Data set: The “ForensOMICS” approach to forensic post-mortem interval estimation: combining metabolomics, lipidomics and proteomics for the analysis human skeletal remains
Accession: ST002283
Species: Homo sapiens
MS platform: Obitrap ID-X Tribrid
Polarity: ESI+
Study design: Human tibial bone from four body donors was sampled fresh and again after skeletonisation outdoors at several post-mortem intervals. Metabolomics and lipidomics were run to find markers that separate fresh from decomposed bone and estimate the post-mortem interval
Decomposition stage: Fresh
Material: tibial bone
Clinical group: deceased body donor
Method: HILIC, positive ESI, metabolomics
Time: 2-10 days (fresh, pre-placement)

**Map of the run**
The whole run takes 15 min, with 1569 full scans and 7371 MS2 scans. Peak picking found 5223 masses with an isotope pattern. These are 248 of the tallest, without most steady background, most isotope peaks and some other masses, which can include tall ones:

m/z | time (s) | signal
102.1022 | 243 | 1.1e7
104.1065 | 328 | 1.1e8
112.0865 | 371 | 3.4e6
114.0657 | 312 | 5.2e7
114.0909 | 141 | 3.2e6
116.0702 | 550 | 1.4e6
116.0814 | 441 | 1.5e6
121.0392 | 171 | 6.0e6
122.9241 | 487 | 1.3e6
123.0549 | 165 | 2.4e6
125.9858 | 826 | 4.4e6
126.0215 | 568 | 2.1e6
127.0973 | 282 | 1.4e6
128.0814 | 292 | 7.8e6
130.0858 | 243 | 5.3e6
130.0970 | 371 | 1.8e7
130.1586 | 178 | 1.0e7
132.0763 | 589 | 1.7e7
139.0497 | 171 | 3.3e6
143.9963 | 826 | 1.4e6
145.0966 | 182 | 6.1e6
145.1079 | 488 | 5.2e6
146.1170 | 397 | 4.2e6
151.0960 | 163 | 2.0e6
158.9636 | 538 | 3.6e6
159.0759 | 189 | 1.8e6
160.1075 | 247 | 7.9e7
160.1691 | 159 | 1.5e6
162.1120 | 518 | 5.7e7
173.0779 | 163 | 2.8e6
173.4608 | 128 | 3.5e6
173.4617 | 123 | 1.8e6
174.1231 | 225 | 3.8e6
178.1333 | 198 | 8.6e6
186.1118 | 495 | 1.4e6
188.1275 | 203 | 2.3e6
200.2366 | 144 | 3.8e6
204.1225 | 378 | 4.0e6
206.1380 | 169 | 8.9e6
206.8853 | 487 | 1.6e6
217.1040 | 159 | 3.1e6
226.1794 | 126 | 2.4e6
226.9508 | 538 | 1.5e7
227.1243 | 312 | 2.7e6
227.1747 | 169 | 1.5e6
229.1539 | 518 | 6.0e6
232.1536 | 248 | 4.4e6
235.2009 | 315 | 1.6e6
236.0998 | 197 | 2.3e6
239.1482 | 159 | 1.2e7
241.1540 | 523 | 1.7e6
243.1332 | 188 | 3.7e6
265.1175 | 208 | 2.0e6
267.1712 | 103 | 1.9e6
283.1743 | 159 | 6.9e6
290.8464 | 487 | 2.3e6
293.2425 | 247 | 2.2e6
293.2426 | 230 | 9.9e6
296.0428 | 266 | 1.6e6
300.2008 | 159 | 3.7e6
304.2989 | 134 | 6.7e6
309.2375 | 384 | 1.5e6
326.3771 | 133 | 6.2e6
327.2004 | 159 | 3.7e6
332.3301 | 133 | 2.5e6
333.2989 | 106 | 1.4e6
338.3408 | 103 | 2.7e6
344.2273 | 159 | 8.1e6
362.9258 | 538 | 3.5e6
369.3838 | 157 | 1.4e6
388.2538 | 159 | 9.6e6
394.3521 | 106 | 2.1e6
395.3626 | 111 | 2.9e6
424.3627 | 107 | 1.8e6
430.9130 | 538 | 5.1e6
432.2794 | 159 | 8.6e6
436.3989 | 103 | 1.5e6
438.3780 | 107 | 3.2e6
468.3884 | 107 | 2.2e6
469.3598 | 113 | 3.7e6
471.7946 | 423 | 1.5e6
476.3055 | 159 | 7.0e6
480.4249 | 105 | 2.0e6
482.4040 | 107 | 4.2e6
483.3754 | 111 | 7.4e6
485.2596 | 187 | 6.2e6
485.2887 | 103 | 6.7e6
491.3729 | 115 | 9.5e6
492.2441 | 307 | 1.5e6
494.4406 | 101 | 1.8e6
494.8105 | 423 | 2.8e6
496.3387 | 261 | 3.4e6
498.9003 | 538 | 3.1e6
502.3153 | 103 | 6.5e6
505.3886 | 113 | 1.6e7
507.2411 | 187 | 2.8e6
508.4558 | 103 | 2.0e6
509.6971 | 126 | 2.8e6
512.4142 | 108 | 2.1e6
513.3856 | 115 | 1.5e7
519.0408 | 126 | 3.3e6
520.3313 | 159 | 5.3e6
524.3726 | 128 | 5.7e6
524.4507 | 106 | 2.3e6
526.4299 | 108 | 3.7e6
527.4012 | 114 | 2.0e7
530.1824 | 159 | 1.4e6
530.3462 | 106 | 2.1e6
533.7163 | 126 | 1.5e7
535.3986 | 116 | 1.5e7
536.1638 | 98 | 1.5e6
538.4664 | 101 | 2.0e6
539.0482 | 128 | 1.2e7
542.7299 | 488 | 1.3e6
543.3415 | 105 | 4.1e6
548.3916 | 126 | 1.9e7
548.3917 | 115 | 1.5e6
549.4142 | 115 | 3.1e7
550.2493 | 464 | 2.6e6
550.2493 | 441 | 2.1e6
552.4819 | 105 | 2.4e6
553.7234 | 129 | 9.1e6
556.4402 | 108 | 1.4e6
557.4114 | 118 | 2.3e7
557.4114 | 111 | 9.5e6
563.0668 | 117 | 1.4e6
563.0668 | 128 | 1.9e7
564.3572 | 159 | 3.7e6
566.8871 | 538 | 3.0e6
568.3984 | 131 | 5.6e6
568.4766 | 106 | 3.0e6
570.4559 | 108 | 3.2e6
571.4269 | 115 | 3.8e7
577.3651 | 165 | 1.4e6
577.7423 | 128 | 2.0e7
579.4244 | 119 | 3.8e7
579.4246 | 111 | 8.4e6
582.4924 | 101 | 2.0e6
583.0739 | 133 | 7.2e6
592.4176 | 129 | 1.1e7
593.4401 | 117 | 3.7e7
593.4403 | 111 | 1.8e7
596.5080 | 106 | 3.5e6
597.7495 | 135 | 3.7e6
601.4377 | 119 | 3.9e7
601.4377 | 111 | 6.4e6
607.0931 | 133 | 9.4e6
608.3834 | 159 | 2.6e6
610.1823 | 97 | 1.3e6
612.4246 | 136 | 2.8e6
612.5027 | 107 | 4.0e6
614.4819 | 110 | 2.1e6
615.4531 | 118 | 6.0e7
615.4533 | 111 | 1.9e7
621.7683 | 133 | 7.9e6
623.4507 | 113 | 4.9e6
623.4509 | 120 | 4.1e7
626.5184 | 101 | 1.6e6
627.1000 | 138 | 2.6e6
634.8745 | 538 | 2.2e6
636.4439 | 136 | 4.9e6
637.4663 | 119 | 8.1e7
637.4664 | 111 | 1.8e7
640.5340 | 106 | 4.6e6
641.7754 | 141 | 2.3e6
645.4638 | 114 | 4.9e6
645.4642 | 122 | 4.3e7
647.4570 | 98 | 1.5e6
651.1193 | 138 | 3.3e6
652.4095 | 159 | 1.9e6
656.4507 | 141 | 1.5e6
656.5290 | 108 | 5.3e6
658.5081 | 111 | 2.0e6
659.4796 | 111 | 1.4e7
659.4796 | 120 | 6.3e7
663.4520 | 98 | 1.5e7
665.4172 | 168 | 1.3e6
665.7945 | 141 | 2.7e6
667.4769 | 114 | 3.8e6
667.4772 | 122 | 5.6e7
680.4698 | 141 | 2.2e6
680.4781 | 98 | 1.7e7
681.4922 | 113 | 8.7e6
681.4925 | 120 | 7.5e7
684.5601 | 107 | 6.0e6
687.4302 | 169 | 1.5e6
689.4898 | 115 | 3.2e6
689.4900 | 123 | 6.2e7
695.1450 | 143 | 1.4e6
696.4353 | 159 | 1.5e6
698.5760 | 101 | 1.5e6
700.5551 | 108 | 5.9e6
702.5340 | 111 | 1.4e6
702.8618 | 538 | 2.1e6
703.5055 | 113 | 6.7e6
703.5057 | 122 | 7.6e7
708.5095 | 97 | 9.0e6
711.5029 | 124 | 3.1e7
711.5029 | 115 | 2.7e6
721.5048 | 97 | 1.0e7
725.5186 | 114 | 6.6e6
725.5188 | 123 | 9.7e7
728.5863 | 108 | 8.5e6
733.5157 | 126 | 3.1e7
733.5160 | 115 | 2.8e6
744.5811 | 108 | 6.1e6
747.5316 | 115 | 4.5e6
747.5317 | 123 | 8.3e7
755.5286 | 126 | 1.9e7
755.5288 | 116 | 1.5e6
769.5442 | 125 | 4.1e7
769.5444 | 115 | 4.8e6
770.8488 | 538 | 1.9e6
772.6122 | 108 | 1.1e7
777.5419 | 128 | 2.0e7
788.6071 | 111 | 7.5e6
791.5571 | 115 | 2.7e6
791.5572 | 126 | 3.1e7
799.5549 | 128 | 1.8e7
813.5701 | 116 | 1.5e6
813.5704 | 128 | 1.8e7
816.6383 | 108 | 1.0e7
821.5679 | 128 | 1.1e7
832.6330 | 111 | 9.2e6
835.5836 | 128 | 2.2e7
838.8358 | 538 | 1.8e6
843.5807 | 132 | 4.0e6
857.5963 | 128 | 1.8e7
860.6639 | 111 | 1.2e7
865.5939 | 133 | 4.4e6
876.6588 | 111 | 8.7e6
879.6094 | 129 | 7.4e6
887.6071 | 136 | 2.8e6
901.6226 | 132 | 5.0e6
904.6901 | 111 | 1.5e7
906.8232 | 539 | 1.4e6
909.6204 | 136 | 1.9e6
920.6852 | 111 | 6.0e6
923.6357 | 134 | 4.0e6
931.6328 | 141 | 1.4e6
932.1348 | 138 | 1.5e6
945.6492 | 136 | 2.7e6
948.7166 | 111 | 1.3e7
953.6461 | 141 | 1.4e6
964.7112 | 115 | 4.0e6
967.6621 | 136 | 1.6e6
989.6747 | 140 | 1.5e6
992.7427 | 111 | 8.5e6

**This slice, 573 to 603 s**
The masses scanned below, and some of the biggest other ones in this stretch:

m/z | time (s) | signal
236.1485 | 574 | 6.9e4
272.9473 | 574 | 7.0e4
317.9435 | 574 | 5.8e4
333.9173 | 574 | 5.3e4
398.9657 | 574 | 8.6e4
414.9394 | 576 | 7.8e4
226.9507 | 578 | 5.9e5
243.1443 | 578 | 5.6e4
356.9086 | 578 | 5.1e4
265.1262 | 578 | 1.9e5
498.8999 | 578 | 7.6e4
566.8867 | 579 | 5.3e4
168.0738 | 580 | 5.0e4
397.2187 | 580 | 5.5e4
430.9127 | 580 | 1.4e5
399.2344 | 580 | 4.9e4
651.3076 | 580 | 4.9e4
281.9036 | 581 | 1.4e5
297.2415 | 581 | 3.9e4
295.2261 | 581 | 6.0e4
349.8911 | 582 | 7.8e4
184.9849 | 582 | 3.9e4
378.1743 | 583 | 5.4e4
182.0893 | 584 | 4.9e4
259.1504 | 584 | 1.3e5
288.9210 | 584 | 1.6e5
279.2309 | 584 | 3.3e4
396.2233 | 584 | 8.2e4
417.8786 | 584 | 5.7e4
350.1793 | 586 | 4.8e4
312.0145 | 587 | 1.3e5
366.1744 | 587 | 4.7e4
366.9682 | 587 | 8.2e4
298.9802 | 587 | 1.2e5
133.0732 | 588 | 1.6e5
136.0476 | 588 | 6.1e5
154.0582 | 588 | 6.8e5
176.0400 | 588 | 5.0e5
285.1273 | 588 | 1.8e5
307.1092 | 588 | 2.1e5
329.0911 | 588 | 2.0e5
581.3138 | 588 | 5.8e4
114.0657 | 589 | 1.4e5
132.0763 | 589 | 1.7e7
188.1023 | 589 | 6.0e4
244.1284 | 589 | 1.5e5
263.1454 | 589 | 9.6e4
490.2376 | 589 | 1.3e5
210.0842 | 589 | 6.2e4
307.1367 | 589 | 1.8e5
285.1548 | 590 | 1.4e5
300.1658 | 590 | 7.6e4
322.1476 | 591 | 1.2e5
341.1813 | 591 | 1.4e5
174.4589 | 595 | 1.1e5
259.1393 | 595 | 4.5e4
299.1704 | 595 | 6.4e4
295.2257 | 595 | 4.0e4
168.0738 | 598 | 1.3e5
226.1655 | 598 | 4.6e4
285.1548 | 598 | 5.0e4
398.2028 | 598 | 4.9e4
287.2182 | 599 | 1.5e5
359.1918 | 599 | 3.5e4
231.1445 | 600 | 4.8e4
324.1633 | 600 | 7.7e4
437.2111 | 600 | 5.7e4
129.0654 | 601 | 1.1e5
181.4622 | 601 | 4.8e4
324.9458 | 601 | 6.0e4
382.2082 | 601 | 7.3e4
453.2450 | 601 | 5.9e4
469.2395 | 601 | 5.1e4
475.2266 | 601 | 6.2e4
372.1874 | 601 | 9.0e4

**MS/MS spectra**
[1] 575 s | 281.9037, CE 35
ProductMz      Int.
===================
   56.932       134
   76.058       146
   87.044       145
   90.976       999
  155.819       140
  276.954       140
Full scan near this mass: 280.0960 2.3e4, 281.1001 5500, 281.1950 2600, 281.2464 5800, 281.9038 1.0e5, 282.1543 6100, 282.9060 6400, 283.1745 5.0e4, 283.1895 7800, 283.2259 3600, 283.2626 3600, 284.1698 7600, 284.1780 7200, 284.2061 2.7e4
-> Likely inorganic or metal-containing ion. (p = 0.65)

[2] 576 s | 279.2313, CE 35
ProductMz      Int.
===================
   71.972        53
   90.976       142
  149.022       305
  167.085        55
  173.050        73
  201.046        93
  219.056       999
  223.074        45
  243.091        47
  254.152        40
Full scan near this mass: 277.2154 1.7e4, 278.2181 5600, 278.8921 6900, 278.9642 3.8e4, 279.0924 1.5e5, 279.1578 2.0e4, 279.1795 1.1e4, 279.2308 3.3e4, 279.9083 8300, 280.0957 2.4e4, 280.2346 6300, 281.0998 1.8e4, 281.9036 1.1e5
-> Composition C18H31O2+; not identified further. This ion alone may not settle the call. The spectrum may be mixed.

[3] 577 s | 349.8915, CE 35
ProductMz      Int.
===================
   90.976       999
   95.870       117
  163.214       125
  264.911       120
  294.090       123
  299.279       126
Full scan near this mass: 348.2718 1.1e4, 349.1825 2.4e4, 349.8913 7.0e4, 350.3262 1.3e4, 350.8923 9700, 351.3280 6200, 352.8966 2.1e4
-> Likely inorganic or metal-containing ion. (p = 0.65)

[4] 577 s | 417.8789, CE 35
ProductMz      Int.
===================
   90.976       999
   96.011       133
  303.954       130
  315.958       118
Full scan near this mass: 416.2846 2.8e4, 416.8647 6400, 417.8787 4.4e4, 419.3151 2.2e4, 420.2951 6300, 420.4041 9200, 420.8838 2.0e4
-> Likely inorganic or metal-containing ion. (p = 0.65)

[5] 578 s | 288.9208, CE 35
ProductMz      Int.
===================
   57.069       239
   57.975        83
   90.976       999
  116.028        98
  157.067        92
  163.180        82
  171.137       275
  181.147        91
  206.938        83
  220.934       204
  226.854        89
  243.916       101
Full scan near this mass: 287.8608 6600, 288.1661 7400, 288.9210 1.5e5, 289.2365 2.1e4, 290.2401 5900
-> No annotation.

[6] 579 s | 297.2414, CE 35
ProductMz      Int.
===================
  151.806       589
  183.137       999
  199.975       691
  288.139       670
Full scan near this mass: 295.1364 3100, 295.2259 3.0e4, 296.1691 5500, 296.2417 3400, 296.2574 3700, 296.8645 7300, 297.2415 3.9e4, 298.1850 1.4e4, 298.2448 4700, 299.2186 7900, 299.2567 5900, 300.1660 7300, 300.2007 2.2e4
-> Ion formula probably C18H33O3+. Much of the strong signal is not assigned to this ion.

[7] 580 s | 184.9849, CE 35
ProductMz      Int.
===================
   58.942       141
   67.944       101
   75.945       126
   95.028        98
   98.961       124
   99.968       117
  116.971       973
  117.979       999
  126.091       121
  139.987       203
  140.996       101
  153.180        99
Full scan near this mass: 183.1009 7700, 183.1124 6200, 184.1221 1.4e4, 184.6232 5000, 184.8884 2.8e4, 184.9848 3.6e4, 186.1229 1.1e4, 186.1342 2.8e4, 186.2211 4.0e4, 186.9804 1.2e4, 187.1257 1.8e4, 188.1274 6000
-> Likely inorganic or metal-containing ion. (p = 0.80)

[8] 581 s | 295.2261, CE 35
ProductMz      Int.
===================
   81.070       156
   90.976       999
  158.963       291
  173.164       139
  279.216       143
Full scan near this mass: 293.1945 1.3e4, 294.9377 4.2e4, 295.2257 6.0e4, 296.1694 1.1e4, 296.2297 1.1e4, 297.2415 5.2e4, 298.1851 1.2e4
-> Composition C18H31O3+; not identified further. A better scan would help confirm this. Much of the strong signal is not assigned to this ion.

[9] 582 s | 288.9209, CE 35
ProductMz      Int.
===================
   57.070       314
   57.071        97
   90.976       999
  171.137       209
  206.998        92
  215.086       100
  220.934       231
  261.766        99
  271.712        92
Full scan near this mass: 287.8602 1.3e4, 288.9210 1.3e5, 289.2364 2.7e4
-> Unassigned.

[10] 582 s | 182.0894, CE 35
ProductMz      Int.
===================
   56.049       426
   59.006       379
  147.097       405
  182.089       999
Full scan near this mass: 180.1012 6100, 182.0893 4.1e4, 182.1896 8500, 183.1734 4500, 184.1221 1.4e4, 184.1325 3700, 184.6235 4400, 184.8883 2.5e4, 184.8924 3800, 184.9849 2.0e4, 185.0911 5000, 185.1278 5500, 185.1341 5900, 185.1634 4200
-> Ion formula probably C6H13N3NaO2+. This ion alone may not settle the call.

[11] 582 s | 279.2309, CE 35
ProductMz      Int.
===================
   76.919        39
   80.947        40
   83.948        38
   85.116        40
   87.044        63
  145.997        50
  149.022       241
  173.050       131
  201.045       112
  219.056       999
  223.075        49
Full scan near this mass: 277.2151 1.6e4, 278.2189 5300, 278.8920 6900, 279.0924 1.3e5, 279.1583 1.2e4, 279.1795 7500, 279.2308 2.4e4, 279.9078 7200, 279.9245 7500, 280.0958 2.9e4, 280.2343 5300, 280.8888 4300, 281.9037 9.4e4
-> Composition C18H31O2+; not identified further. This ion alone may not settle the call. The spectrum may be mixed.

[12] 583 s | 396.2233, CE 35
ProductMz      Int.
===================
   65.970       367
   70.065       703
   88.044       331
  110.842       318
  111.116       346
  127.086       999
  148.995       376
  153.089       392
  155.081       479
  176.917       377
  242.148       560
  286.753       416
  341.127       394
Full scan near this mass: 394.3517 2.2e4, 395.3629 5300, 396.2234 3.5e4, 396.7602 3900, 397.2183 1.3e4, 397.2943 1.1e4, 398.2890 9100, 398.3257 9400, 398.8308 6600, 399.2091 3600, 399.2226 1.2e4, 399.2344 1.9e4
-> Ion C18H30N5O5+, likely [M+H]+ of C18H29N5O5; structure open. (p = 0.89). Likely class: Carboxylic acids and derivatives. A better scan would help confirm this.
Candidates for C18H29N5O5 [M+H]+, with the chance of each: NCC(=O)N1CCCC1C(=O)N1CC(O)CC1C(=O)NCC(=O)N1CCCC1 (in silico): 12%; something else: 88%
Peaks: m/z 70.065 C4H8N+; m/z 111.116 C8H15+; m/z 127.086 C6H11N2O+; m/z 153.089 C7H11N3O+•; m/z 155.081 C7H11N2O2+; m/z 242.148 C11H20N3O3+ loss of C7H10N2O2

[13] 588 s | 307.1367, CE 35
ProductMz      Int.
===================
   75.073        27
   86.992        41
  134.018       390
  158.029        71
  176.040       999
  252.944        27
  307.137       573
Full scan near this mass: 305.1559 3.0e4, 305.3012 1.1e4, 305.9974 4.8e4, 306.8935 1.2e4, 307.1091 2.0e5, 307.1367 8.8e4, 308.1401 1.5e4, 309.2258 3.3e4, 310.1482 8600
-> Composition C12H20N4NaO4+; not identified further. A better scan would help confirm this. Much of the strong signal is not assigned to this ion. The spectrum may be mixed.

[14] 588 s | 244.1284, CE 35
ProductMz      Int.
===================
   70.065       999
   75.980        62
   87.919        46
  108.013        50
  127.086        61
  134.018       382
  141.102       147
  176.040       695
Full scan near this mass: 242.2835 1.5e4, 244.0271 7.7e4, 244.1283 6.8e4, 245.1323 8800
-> Ion C10H18N3O4+, likely [M+H]+ of C10H17N3O4; structure open. A better scan would help confirm this. (p = 0.80) The spectrum may be mixed.
Peaks: m/z 70.065 C4H8N+ loss of C6H10N2O4; m/z 127.086 C6H11N2O+ loss of C4H7NO3; m/z 141.102 C7H13N2O+ loss of C3H5NO3

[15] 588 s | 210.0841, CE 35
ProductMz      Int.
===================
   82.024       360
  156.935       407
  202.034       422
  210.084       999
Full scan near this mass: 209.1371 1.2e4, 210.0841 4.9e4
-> Composition C7H13N3NaO3+; not identified further. This ion alone may not settle the call. Much of the strong signal is not assigned to this ion.

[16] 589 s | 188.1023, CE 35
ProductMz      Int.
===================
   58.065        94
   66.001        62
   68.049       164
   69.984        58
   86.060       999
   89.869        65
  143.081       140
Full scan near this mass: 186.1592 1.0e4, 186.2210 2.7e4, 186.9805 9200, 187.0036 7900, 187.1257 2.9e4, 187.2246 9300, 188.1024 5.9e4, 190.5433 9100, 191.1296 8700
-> [M+H]+ of C7H13N3O3; a weak lead is N-(2-amino-2-oxoethyl)-4-hydroxypyrrolidine-2-carboxamide, NC(=O)CNC(=O)C1CC(O)CN1 or something close to it. (p = 0.66). Likely class: Carboxylic acids and derivatives.
Peaks: m/z 58.065 C3H8N+ loss of C4H6N2O3; m/z 68.049 C4H6N+ loss of C3H8N2O3; m/z 86.060 C4H8NO+ loss of C3H6N2O2; m/z 143.081 C6H11N2O2+ loss of CH3NO

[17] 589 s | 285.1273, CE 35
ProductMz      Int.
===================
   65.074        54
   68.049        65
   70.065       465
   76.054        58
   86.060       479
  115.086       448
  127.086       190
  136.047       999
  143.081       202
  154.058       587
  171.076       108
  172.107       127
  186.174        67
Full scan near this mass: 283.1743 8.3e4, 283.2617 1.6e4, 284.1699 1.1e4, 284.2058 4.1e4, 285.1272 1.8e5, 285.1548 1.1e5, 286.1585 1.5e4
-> [2M+Na]+ of C4H9N3O2, probably Creatine, CN(CC(=O)O)C(=N)N. (p = 0.78). Likely class: Carboxylic acids and derivatives. This ion alone may not settle the call.
Peaks: m/z 68.049 C4H6N+; m/z 70.065 C4H8N+; m/z 86.060 C4H8NO+ loss of C4H10N5NaO3; m/z 115.086 C5H11N2O+ loss of C3H7N4NaO3; m/z 127.086 C6H11N2O+ loss of C2H7N4NaO3; m/z 136.047 C4H7N3NaO+ loss of C4H11N3O3; m/z 143.081 C6H11N2O2+ loss of C2H7N4NaO2; m/z 154.058 C4H9N3NaO2+ loss of C4H9N3O2; m/z 172.107 C7H14N3O2+ loss of CH4N3NaO2

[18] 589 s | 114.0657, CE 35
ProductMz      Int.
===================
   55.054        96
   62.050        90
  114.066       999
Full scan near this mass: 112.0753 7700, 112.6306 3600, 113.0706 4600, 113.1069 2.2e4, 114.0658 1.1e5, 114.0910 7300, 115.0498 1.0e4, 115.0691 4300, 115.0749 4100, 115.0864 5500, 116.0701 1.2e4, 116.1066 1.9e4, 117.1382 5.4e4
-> Appears at about the same time as scan 17, and together they fit one molecule, C4H9N3O2, as [2M+Na]+ there and [M+H-H2O]+ here. That would make the ion C4H8N3O+.

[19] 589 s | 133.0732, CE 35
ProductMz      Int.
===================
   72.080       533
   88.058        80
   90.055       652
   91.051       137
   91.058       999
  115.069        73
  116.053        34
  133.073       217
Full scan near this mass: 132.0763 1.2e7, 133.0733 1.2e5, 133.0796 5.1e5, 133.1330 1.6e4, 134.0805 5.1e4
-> Unassigned. The spectrum may be mixed.

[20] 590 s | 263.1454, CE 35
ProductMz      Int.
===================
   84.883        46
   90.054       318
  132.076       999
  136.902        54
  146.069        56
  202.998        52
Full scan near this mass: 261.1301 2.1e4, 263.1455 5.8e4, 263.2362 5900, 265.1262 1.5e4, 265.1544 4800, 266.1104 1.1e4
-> Appears at about the same time as scan 17, and together they fit one molecule, C4H9N3O2, as [2M+Na]+ there and [2M+H]+ here. [2M+H]+ of C4H9N3O2, probably Creatine, CN(CC(=O)O)C(=N)N. (p = 0.75). Likely class: Carboxylic acids and derivatives. This ion alone may not settle the call.
Peaks: m/z 90.054 C3H8NO2+ loss of C5H11N5O2; m/z 132.076 C4H10N3O2+ loss of C4H9N3O2

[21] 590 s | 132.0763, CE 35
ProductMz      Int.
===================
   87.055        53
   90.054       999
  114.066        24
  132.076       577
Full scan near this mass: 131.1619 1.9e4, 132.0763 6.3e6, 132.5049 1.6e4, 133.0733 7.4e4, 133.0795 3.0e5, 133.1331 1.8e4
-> Elutes with scan 17, and together they fit one molecule, C4H9N3O2, as [2M+Na]+ there and [M+H]+ here. [M+H]+ of Creatine (C4H9N3O2); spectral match. CN(CC(=O)O)C(=N)N. Class: Organic acids and derivatives > Carboxylic acids and derivatives.
Peaks: m/z 87.055 C3H7N2O+ loss of CH3NO; m/z 90.054 C3H8NO2+ loss of CH2N2; m/z 114.066 C4H8N3O+ loss of H2O; m/z 132.076 C4H10N3O2+ precursor

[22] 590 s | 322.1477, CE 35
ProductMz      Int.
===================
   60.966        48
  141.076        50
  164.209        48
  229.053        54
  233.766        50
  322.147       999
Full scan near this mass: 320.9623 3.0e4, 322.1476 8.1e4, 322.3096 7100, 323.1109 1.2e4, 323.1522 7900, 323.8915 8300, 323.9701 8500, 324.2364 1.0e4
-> Ion formula probably C12H21N5NaO4+. A better scan would help confirm this.

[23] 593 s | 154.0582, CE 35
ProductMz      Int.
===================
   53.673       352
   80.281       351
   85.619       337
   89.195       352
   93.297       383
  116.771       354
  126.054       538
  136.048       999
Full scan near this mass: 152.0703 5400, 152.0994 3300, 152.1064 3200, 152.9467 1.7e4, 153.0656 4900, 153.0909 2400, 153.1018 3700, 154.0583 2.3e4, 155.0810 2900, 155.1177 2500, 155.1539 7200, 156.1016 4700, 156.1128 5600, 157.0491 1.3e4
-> Elutes with scan 17, and the two masses fit one molecule, C4H9N3O2, as [2M+Na]+ there and [M+Na]+ here. The ion is then C4H9N3NaO2+.

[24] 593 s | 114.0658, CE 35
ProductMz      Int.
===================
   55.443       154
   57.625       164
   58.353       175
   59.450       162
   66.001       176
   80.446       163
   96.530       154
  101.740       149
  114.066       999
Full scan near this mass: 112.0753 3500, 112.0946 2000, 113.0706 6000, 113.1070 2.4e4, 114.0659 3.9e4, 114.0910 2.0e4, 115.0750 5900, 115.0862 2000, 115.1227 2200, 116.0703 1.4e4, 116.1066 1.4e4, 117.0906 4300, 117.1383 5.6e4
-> Elutes with scan 17, and the two masses fit one molecule, C4H9N3O2, as [2M+Na]+ there and [M+H-H2O]+ here. So this ion is probably C4H8N3O+.

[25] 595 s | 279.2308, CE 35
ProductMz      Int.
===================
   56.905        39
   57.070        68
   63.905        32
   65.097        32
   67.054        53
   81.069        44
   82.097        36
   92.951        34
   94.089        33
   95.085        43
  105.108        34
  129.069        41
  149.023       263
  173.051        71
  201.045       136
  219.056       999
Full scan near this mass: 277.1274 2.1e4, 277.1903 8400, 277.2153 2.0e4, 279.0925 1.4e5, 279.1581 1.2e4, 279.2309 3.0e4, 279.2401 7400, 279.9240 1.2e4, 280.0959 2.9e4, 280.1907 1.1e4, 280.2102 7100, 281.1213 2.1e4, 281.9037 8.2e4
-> Ion formula probably C18H31O2+. This ion alone may not settle the call. Much of the strong signal is not assigned to this ion. The spectrum may be mixed.

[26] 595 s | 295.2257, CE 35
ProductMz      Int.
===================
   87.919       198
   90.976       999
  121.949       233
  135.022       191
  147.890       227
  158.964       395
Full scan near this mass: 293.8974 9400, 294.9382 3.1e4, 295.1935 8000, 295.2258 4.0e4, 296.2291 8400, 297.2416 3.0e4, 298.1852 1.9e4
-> Ion formula probably C18H31O3+. A better scan would help confirm this. Much of the strong signal is not assigned to this ion.

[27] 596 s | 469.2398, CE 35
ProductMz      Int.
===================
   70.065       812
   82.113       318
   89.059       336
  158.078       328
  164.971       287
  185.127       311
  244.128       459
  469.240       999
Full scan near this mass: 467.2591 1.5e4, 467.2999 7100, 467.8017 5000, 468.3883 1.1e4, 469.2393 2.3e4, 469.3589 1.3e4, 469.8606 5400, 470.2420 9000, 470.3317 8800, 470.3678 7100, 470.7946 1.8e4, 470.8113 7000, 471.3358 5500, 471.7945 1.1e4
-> Ion formula probably C20H33N6O7+. (p = 0.80). Likely class: Polypeptides. A better scan would help confirm this.
Peaks: m/z 70.065 C4H8N+; m/z 89.059 C4H9O2+; m/z 244.128 C10H18N3O4+; m/z 469.240 C20H33N6O7+ precursor

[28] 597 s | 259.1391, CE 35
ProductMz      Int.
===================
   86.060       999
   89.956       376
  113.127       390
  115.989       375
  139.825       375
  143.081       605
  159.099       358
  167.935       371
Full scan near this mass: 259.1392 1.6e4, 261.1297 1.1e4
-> Ion C10H19N4O4+, likely [M+H]+ of C10H18N4O4; structure open. (p = 0.93). Likely class: Carboxylic acids and derivatives. A better scan would help confirm this.
Candidates for C10H18N4O4 [M+H]+, with the chance of each: CC(NC(=O)C1CC(O)CN1C(=O)CN)C(N)=O (in silico): 13%; CC(NC(=O)CNC(=O)C1CC(O)CN1)C(N)=O (in silico): 3%; something else: 84%
Peaks: m/z 86.060 C4H8NO+ loss of C6H11N3O3; m/z 143.081 C6H11N2O2+ loss of C4H8N2O2

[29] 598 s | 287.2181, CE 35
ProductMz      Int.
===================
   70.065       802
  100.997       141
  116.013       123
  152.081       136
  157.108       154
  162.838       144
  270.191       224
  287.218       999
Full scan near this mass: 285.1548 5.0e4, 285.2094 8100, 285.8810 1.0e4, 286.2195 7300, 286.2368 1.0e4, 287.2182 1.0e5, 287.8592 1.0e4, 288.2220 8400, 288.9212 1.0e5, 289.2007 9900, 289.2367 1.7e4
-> Ion C12H27N6O2+, likely [M+H]+ of C12H26N6O2; structure open. (p = 0.92). Likely class: Carboxylic acids and derivatives. A better scan would help confirm this.
Candidates for C12H26N6O2 [M+H]+, with the chance of each: CC(C)CNC(=O)CNC(=O)C(N)CCCN=C(N)N (in silico): 17%; something else: 83%
Peaks: m/z 70.065 C4H8N+; m/z 152.081 C7H10N3O+; m/z 157.108 C6H13N4O+ loss of C6H14N2O; m/z 270.191 C12H24N5O2+ loss of NH3; m/z 287.218 C12H27N6O2+ precursor

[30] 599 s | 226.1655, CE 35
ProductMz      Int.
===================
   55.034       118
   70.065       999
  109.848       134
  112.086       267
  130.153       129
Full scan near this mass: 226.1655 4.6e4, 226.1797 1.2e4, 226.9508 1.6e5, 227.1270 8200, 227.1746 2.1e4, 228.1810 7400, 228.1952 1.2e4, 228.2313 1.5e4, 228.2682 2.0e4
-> Ion C10H20N5O+, likely [M+H]+ of C10H19N5O; structure open. (p = 0.72).
Peaks: m/z 70.065 C4H8N+ loss of C6H12N4O; m/z 112.086 C5H10N3+ loss of C5H10N2O

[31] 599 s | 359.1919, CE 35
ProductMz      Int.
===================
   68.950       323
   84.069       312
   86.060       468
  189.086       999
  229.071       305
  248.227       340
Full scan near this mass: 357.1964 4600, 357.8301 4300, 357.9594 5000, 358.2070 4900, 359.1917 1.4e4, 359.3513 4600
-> Ion C15H27N4O6+, likely [M+H]+ of C15H26N4O6; structure open. (p = 0.91). Likely class: Carboxylic acids and derivatives. A better scan would help confirm this.
Candidates for C15H26N4O6 [M+H]+, with the chance of each: CC(C)CC(NC(=O)CN)C(=O)N1CC(O)CC1C(=O)NCC(=O)O (in silico): 9%; CCC(C)C(NC(=O)CN)C(=O)N1CC(O)CC1C(=O)NCC(=O)O (in silico): 4%; something else: 87%
Peaks: m/z 86.060 C4H8NO+; m/z 189.086 C7H13N2O4+ loss of C8H14N2O2; m/z 229.071 C13H11NO3+•

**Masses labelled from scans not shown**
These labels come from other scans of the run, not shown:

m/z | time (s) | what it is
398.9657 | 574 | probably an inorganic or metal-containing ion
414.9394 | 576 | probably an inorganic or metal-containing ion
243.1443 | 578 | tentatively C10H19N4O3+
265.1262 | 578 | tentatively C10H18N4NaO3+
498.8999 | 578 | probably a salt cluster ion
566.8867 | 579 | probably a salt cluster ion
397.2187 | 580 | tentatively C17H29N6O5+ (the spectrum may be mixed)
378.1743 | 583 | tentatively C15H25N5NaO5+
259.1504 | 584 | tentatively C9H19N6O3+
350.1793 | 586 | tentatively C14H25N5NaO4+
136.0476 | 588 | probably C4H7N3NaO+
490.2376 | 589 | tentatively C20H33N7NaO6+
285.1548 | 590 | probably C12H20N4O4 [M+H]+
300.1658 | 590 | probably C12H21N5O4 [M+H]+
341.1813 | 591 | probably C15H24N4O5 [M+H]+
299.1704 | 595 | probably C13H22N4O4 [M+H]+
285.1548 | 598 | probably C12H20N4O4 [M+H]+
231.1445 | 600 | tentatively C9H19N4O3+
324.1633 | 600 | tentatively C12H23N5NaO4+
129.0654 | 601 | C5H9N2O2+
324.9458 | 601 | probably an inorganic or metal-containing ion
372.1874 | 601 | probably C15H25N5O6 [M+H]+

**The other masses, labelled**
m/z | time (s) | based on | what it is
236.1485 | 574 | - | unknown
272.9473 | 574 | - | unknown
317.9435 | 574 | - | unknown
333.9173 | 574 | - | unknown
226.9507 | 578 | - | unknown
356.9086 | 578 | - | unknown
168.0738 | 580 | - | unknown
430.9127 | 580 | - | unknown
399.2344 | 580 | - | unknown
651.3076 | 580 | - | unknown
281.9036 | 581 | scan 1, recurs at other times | probably an inorganic or metal-containing ion (perhaps background, or a peak's tail)
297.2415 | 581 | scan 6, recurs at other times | tentatively C18H33O3+ (the spectrum may be mixed) (perhaps background, or a peak's tail)
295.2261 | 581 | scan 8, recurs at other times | probably C18H31O3+ (the spectrum may be mixed) (perhaps background, or a peak's tail)
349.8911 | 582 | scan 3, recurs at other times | probably an inorganic or metal-containing ion (perhaps background, or a peak's tail)
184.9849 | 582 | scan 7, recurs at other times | probably an inorganic or metal-containing ion (perhaps background, or a peak's tail)
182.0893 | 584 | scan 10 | tentatively C6H13N3NaO2+
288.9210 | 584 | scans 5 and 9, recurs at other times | unknown (perhaps background, or a peak's tail)
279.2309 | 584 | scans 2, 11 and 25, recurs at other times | probably C18H31O2+ (the spectrum may be mixed) (perhaps background, or a peak's tail)
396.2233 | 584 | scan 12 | probably C18H29N5O5 [M+H]+
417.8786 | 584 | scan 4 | probably an inorganic or metal-containing ion
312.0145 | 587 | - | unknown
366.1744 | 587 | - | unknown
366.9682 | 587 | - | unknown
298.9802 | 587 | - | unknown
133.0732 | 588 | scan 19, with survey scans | probably an isotope peak of 132.0763
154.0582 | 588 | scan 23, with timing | probably [M+Na]+ of the molecule that gives 132.0763 (putatively Creatine)
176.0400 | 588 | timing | probably [M+2Na-H]+ of the molecule that gives 132.0763 (putatively Creatine)
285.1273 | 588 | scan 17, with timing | probably [2M+Na]+ of the molecule that gives 132.0763 (putatively Creatine)
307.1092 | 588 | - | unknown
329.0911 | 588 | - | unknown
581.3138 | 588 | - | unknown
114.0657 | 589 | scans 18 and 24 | probably C4H8N3O+
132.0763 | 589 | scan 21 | putatively Creatine, C4H9N3O2 [M+H]+
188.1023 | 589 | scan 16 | tentatively N-(2-amino-2-oxoethyl)-4-hydroxypyrrolidine-2-carboxamide or an isomer, C7H13N3O3 [M+H]+
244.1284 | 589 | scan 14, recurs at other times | probably C10H17N3O4 [M+H]+ (the spectrum may be mixed) (perhaps background, or a peak's tail)
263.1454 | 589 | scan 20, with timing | probably [2M+H]+ of the molecule that gives 132.0763 (putatively Creatine)
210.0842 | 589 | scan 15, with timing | probably [M+Na]+ of the molecule that gives 188.1023 (C7H13N3O3)
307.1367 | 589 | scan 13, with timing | probably [M+Na]+ of the molecule that gives 285.1548 (C12H20N4O4)
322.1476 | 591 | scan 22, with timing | probably [M+Na]+ of the molecule that gives 300.1658 (C12H21N5O4)
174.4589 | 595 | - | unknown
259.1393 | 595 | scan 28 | probably C10H18N4O4 [M+H]+
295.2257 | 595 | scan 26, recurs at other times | tentatively C18H31O3+ (the spectrum may be mixed) (perhaps background, or a peak's tail)
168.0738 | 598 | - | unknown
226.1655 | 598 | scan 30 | probably C10H19N5O [M+H]+
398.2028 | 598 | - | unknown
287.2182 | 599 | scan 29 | probably C12H26N6O2 [M+H]+
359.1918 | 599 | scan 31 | probably C15H26N4O6 [M+H]+
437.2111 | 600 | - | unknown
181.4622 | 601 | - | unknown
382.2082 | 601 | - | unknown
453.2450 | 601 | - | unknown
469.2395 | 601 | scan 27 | tentatively C20H33N6O7+
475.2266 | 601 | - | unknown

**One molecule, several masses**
- At 589 s, 5 masses probably come from one molecule, putatively Creatine (C4H9N3O2): 132.0763 [M+H]+, 154.0582 [M+Na]+, 176.0400 [M+2Na-H]+, 263.1454 [2M+H]+ and 285.1273 [2M+Na]+.
- At 589 s, 2 masses probably come from one molecule, tentatively N-(2-amino-2-oxoethyl)-4-hydroxypyrrolidine-2-carboxamide or an isomer (C7H13N3O3): 188.1023 [M+H]+ and 210.0842 [M+Na]+.
- At 590 s, 2 masses probably come from one molecule, C12H20N4O4: 285.1548 [M+H]+ and 307.1367 [M+Na]+.
- At 590 s, 2 masses probably come from one molecule, C12H21N5O4: 300.1658 [M+H]+ and 322.1476 [M+Na]+.